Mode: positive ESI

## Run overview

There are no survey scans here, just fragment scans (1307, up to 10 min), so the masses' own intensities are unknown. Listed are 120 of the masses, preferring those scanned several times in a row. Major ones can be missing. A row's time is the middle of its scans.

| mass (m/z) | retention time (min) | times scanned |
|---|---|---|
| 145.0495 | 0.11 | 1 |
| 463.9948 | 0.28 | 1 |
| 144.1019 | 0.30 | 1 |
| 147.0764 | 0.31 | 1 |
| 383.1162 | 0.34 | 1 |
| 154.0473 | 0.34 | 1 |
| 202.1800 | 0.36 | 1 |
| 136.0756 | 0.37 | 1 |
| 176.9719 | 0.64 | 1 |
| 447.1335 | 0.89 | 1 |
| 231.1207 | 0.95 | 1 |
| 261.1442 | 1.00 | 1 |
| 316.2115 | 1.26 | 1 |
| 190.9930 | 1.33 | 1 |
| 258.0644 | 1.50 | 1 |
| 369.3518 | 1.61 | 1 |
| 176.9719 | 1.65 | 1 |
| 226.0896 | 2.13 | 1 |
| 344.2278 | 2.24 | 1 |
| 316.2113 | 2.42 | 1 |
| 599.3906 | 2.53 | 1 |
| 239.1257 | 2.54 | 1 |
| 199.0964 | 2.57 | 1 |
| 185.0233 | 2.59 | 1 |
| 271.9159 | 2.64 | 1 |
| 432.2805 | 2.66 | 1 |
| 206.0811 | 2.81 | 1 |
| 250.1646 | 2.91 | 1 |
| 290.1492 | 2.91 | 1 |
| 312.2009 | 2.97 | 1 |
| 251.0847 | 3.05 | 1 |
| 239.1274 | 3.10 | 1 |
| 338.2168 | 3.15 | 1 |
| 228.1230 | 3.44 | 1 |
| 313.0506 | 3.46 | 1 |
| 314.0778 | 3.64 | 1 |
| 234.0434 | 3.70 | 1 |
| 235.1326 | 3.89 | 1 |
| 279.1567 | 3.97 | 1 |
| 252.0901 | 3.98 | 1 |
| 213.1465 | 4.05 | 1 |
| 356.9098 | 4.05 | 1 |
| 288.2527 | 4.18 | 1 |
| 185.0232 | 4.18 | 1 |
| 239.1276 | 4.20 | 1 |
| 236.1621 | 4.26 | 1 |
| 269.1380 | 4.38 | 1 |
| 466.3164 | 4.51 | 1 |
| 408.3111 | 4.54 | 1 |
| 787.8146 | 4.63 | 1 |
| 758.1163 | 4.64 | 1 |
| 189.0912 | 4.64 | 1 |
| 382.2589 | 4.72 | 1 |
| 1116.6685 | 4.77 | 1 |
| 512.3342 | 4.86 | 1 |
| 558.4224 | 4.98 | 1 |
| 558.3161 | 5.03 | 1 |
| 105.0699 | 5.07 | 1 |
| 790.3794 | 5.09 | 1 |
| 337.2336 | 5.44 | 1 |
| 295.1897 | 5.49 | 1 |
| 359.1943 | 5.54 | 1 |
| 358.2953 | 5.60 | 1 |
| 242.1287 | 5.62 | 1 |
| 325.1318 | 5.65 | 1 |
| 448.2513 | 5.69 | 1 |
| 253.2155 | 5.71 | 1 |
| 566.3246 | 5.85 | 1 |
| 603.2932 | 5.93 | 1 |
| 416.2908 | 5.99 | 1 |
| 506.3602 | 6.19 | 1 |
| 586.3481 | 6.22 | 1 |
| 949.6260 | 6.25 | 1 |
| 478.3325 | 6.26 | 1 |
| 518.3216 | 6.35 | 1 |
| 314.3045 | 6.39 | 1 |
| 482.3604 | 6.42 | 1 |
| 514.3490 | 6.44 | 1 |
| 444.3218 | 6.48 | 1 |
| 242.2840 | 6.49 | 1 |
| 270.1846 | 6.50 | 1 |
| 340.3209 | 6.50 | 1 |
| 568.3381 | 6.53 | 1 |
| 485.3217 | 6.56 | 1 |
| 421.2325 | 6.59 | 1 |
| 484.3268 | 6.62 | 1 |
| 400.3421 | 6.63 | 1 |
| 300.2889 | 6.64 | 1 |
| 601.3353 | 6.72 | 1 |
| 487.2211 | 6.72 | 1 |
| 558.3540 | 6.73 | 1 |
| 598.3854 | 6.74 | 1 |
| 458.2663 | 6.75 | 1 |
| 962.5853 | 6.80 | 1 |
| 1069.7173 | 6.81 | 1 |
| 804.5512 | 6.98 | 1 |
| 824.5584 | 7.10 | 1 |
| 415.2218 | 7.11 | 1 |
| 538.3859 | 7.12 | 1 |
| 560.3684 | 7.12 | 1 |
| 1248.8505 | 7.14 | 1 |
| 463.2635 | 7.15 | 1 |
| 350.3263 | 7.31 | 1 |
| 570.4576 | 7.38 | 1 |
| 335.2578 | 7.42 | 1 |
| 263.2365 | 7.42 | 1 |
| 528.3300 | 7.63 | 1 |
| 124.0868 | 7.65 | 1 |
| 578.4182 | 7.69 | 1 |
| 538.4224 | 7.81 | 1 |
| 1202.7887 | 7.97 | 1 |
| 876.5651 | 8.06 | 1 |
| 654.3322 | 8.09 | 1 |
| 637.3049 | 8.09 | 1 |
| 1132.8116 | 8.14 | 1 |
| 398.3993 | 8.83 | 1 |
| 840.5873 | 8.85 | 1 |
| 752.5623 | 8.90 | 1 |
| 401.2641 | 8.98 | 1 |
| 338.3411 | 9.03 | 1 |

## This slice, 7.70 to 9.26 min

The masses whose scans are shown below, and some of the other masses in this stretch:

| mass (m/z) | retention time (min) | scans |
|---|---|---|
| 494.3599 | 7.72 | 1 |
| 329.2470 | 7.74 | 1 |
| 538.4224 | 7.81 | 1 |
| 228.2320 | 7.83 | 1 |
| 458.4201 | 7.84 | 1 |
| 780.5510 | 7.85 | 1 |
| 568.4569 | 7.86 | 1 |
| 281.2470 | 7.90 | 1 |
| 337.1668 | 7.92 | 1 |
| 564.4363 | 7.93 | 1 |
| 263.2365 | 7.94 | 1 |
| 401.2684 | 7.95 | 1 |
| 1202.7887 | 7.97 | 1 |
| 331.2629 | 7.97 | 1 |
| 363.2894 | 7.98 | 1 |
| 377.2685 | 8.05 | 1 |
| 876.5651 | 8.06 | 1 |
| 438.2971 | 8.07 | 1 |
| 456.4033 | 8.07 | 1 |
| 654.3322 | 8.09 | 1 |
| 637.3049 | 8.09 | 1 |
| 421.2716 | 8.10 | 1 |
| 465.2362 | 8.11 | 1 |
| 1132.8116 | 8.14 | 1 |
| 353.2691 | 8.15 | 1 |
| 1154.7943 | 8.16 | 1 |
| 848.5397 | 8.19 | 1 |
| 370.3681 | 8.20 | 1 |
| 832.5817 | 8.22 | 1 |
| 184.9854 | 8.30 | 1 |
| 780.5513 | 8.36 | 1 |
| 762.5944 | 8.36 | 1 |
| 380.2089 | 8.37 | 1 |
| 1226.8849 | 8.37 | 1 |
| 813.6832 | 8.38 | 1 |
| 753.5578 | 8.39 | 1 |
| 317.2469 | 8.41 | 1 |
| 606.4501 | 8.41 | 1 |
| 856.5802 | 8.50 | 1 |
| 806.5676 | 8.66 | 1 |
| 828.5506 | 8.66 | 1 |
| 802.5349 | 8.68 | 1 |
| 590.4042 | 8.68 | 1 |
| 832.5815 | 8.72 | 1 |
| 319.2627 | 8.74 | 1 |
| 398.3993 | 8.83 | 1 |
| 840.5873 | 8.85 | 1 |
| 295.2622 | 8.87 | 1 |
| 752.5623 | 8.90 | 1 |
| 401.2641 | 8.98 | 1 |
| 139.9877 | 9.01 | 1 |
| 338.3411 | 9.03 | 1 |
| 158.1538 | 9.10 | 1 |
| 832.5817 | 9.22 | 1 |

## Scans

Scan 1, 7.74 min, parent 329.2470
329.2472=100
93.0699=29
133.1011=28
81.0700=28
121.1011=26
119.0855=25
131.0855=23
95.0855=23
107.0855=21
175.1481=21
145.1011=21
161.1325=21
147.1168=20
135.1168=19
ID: Composition C22H33O2+; not identified further. Estimated probability 1.00. Likely class: Fatty Acyls.
Peaks:
81.0700: C6H9+
93.0699: C7H9+
95.0855: C7H11+
107.0855: C8H11+
119.0855: C9H11+
121.1011: C9H13+
131.0855: C10H11+
133.1011: C10H13+
135.1168: C10H15+
145.1011: C11H13+
147.1168: C11H15+
161.1325: C12H17+
175.1481: C13H19+
329.2472: precursor

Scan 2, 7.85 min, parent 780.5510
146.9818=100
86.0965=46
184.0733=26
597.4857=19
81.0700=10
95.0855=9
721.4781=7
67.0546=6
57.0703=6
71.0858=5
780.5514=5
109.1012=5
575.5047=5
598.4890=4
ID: Ion C42H80NNaO8P+, likely [M+Na]+ of C42H80NO8P; structure open. Estimated probability 0.96. Likely class: Glycerophospholipids.
Peaks:
57.0703: C4H9+
67.0546: C5H7+
71.0858: C5H11+
81.0700: C6H9+
86.0965: C5H12N+
95.0855: C7H11+
109.1012: C8H13+
146.9818: C2H5NaO4P+
575.5047: C37H67O4+
721.4781: C39H71NaO8P+ (loss of C3H9N)
780.5514: precursor

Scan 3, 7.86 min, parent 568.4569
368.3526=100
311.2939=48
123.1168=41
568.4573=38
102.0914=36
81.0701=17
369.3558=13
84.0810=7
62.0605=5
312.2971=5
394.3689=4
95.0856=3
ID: Composition C33H62NO6+; not identified further. Estimated probability 0.99. Likely class: Fatty Acyls.
Peaks:
62.0605: C2H8NO+
81.0701: C6H9+
84.0810: C5H10N+
102.0914: C5H12NO+
123.1168: C9H15+
311.2939: C20H39O2+
368.3526: C23H46NO2+
568.4573: precursor

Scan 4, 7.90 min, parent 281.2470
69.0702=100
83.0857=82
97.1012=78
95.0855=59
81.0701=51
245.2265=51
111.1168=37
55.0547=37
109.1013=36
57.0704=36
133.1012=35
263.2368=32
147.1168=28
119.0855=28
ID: Composition C18H33O2+; not identified further. Estimated probability 1.00. Likely class: Fatty Acyls.
Peaks:
55.0547: C4H7+
57.0704: C4H9+
69.0702: C5H9+
81.0701: C6H9+
83.0857: C6H11+
95.0855: C7H11+
97.1012: C7H13+
109.1013: C8H13+
111.1168: C8H15+
119.0855: C9H11+
133.1012: C10H13+
147.1168: C11H15+
245.2265: C18H29+ (loss of 2 H2O)
263.2368: C18H31O+ (loss of H2O)

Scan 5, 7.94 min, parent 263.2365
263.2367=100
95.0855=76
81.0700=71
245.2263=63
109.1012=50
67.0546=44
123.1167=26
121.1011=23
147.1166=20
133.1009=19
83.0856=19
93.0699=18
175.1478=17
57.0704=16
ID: Composition C18H31O+; not identified further. Estimated probability 1.00. Likely class: Fatty Acyls.
Peaks:
57.0704: C4H9+
67.0546: C5H7+
81.0700: C6H9+
83.0856: C6H11+
93.0699: C7H9+
95.0855: C7H11+
109.1012: C8H13+
121.1011: C9H13+
123.1167: C9H15+
133.1009: C10H13+
147.1166: C11H15+
175.1478: C13H19+ (loss of C5H12O)
245.2263: C18H29+ (loss of H2O)
263.2367: precursor

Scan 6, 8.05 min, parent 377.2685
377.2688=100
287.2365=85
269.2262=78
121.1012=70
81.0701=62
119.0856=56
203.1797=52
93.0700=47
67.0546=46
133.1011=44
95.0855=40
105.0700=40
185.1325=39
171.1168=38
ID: Composition C23H37O4+; not identified further. Estimated probability 0.99. Likely class: Fatty Acyls.
Peaks:
67.0546: C5H7+
81.0701: C6H9+
93.0700: C7H9+
95.0855: C7H11+
105.0700: C8H9+
119.0856: C9H11+
121.1012: C9H13+
133.1011: C10H13+
171.1168: C13H15+
185.1325: C14H17+
203.1797: C15H23+
269.2262: C20H29+
287.2365: C20H31O+ (loss of C3H6O3)
377.2688: precursor

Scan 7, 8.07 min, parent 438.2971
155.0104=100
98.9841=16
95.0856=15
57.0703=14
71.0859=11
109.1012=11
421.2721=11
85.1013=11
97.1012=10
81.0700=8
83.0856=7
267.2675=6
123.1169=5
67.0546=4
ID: Composition C21H45NO6P+; not identified further. Estimated probability 0.99.
Chance of each structure for C21H41O6P [M+NH4]+:
CPA(18:0/0:0), CCCCCCCCCCCCCCCCCC(=O)OCC1COP(=O)(O)O1, p=45%
CCCCCCCC=CCCCCCCCCC1OCC(COP(=O)(O)O)O1, p=3%
other, p=52%
Peaks:
57.0703: C4H9+
71.0859: C5H11+
81.0700: C6H9+
83.0856: C6H11+
85.1013: C6H13+
95.0856: C7H11+
97.1012: C7H13+
98.9841: H4O4P+
109.1012: C8H13+
123.1169: C9H15+
155.0104: C3H8O5P+
267.2675: C18H35O+
421.2721: C21H42O6P+ (loss of NH3)

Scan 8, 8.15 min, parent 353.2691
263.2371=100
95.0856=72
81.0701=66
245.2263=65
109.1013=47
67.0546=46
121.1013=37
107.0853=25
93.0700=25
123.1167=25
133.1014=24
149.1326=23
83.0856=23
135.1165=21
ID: A weak lead: FA 18:2 ester of lactic acid, C21H36O4, [M+H]+. Estimated probability 0.66.
Peaks:
67.0546: C5H7+
81.0701: C6H9+
83.0856: C6H11+
93.0700: C7H9+
95.0856: C7H11+
107.0853: C8H11+
109.1013: C8H13+
121.1013: C9H13+
123.1167: C9H15+
133.1014: C10H13+
135.1165: C10H15+
149.1326: C11H17+
245.2263: C18H29+
263.2371: C18H31O+ (loss of C3H6O3)

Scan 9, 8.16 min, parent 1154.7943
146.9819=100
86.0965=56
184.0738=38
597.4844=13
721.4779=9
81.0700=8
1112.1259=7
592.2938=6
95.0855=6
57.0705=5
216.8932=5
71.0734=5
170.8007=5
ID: By mass alone: 95.0855 C7H11+, 86.0965 C5H12N+, 81.0700 C6H9+, 57.0705 C4H9+.

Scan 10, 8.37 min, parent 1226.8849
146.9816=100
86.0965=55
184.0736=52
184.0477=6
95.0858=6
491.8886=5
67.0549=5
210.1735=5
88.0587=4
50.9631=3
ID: By mass alone: 95.0858 C7H11+, 86.0965 C5H12N+.

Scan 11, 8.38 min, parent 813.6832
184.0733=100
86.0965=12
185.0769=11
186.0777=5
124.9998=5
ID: [M+H]+ of SM 42:2;O2, C47H93N2O6P (rule-based lipid annotation).
Peaks:
86.0965: C5H12N+
124.9998: C2H6O4P+
184.0733: C5H15NO4P+

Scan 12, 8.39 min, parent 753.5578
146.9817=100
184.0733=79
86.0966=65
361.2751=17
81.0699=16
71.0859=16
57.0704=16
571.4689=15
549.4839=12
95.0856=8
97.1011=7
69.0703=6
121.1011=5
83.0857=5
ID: By mass alone: 121.1011 C9H13+, 97.1011 C7H13+, 95.0856 C7H11+, 86.0966 C5H12N+, 83.0857 C6H11+, 81.0699 C6H9+, 71.0859 C5H11+, 69.0703 C5H9+, 57.0704 C4H9+.

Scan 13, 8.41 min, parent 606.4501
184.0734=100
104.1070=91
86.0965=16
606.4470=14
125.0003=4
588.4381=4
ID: LPC 24:1, C32H64NO7P, [M+H]+; lysophosphatidylcholine by its class-specific fragments.
Peaks:
86.0965: C5H12N+
104.1070: C5H14NO+
125.0003: C2H6O4P+
184.0734: C5H15NO4P+
606.4470: precursor

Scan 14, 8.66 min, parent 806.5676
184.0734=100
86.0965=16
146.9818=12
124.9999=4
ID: [M+H]+ of PC 38:6, C46H80NO8P. Estimated probability 0.96.
Peaks:
86.0965: C5H12N+
124.9999: C2H6O4P+
184.0734: C5H15NO4P+

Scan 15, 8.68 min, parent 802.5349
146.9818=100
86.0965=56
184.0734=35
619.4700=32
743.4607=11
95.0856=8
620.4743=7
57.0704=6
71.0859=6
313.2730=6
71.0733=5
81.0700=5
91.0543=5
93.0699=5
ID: Composition C44H78NNaO8P+; not identified further. Estimated probability 0.97. Likely class: Glycerophospholipids.
Peaks:
57.0704: C4H9+
71.0859: C5H11+
81.0700: C6H9+
86.0965: C5H12N+
91.0543: C7H7+
93.0699: C7H9+
95.0856: C7H11+
146.9818: C2H5NaO4P+
313.2730: C19H37O3+
743.4607: C41H69NaO8P+ (loss of C3H9N)

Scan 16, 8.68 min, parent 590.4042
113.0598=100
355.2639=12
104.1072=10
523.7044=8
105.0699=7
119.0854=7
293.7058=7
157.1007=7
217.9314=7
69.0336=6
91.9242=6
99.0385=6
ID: Tentative formulas, best first: C34H56NO7+, score 0.70. Assuming C34H56NO7+: fragment formulas: 355.2639 C24H35O2+, 157.1007 C12H13+, 119.0854 C9H11+, 113.0598 C6H9O2+, 105.0699 C8H9+, 104.1072 C5H14NO+, 69.0336 C4H5O+.

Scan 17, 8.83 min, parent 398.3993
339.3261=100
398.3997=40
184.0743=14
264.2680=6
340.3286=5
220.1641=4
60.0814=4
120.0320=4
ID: Tentative formulas, best first: C25H52NO2+, score 0.70. Top candidate: [M+H]+ of C25H51NO2. Precursor loses C3H9N to 339.3261.

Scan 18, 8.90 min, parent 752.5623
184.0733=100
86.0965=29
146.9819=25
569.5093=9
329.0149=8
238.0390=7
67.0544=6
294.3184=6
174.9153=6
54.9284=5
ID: By mass alone: 86.0965 C5H12N+, 67.0544 C5H7+.

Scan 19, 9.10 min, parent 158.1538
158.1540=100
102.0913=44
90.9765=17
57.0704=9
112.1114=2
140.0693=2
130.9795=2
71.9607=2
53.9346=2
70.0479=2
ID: Ion C9H20NO+, likely [M+H]+ of C9H19NO; structure open. Estimated probability 0.98.
Chance of each structure for C9H19NO [M+H]+:
3-methyl-N-(2-methylpropyl)butanamide, CC(C)CNC(=O)CC(C)C, p=4%
N,N-dibutylformamide, CCCCN(C=O)CCCC, p=4%
N-(2-methylpropyl)pentanamide, CCCCC(=O)NCC(C)C, p=4%
other, p=88%
Peaks:
57.0704: C4H9+
102.0913: C5H12NO+ (loss of C4H8)
112.1114: C7H14N+ (loss of C2H6O)
158.1540: precursor

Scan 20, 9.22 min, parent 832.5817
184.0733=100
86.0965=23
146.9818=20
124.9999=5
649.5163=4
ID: Ion C48H83NO8P+, likely [M+H]+ of C48H82NO8P; structure open. Estimated probability 0.98. Likely class: Glycerophospholipids.
Peaks:
86.0965: C5H12N+
124.9999: C2H6O4P+
184.0733: C5H15NO4P+
649.5163: C36H74O7P+

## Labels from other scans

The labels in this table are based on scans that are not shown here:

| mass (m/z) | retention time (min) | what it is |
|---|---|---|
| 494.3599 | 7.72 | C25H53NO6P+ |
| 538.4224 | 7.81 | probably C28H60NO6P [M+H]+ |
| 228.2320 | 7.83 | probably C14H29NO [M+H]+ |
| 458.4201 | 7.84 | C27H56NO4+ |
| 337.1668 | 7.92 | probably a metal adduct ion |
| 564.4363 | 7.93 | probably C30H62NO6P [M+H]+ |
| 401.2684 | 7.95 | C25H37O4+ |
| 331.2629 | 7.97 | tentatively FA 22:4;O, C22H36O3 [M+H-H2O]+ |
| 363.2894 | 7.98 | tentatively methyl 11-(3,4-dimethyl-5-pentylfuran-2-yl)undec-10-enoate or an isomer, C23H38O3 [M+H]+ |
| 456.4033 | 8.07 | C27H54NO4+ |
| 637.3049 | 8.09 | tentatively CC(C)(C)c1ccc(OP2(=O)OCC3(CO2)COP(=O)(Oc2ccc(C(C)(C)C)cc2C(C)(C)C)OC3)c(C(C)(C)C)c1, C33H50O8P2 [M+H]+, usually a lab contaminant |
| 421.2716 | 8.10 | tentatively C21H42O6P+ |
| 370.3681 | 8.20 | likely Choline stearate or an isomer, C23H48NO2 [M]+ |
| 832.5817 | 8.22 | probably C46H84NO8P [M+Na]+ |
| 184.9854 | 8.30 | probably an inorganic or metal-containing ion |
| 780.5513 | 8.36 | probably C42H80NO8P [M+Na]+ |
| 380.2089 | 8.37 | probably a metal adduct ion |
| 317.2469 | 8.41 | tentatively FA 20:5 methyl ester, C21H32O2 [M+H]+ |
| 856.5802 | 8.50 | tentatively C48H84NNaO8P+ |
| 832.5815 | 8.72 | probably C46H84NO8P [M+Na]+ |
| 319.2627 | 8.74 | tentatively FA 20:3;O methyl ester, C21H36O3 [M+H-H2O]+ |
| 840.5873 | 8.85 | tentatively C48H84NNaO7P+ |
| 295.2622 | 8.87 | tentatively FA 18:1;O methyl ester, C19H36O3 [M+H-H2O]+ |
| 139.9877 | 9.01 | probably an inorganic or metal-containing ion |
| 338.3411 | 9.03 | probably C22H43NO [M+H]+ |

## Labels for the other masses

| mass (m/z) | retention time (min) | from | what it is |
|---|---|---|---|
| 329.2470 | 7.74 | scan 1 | C22H33O2+ |
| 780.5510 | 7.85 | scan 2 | probably C42H80NO8P [M+Na]+ |
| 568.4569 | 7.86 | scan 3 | C33H62NO6+ |
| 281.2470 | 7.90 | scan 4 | C18H33O2+ |
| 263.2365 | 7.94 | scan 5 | C18H31O+ |
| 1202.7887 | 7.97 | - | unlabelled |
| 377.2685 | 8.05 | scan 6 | C23H37O4+ |
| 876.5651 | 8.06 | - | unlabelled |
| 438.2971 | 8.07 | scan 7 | C21H45NO6P+ |
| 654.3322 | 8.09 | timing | probably [M+NH4]+ of the molecule that gives 637.3049 (C33H50O8P2), usually a lab contaminant |
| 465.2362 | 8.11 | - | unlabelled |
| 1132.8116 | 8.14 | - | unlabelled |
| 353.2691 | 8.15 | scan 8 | tentatively FA 18:2 ester of lactic acid, C21H36O4 [M+H]+ |
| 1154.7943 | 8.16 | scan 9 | unlabelled |
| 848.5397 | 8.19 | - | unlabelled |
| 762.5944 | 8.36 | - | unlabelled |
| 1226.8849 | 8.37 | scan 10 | unlabelled |
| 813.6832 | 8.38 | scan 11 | SM 42:2;O2, C47H93N2O6P [M+H]+ |
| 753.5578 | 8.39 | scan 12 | unlabelled |
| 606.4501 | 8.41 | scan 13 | LPC 24:1, C32H64NO7P [M+H]+ |
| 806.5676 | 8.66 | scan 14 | PC 38:6, C46H80NO8P [M+H]+ |
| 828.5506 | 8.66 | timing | probably [M+Na]+ of the molecule that gives 806.5676 (PC 38:6) |
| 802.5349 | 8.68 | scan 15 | C44H78NNaO8P+ |
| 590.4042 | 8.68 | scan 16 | unlabelled |
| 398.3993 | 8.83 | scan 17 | unlabelled |
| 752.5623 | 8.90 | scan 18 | unlabelled |
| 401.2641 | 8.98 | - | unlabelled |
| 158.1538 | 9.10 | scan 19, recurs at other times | probably C9H19NO [M+H]+ (perhaps background, or a peak's tail) |
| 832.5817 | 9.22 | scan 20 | probably C48H82NO8P [M+H]+ |

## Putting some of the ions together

- At 8.09 min, 2 masses probably come from one molecule, tentatively CC(C)(C)c1ccc(OP2(=O)OCC3(CO2)COP(=O)(Oc2ccc(C(C)(C)C)cc2C(C)(C)C)OC3)c(C(C)(C)C)c1 (C33H50O8P2), usually a lab contaminant: 637.3049 [M+H]+ and 654.3322 [M+NH4]+.
- At 8.66 min, 2 masses probably come from one molecule, PC 38:6 (C46H80NO8P): 806.5676 [M+H]+ and 828.5506 [M+Na]+.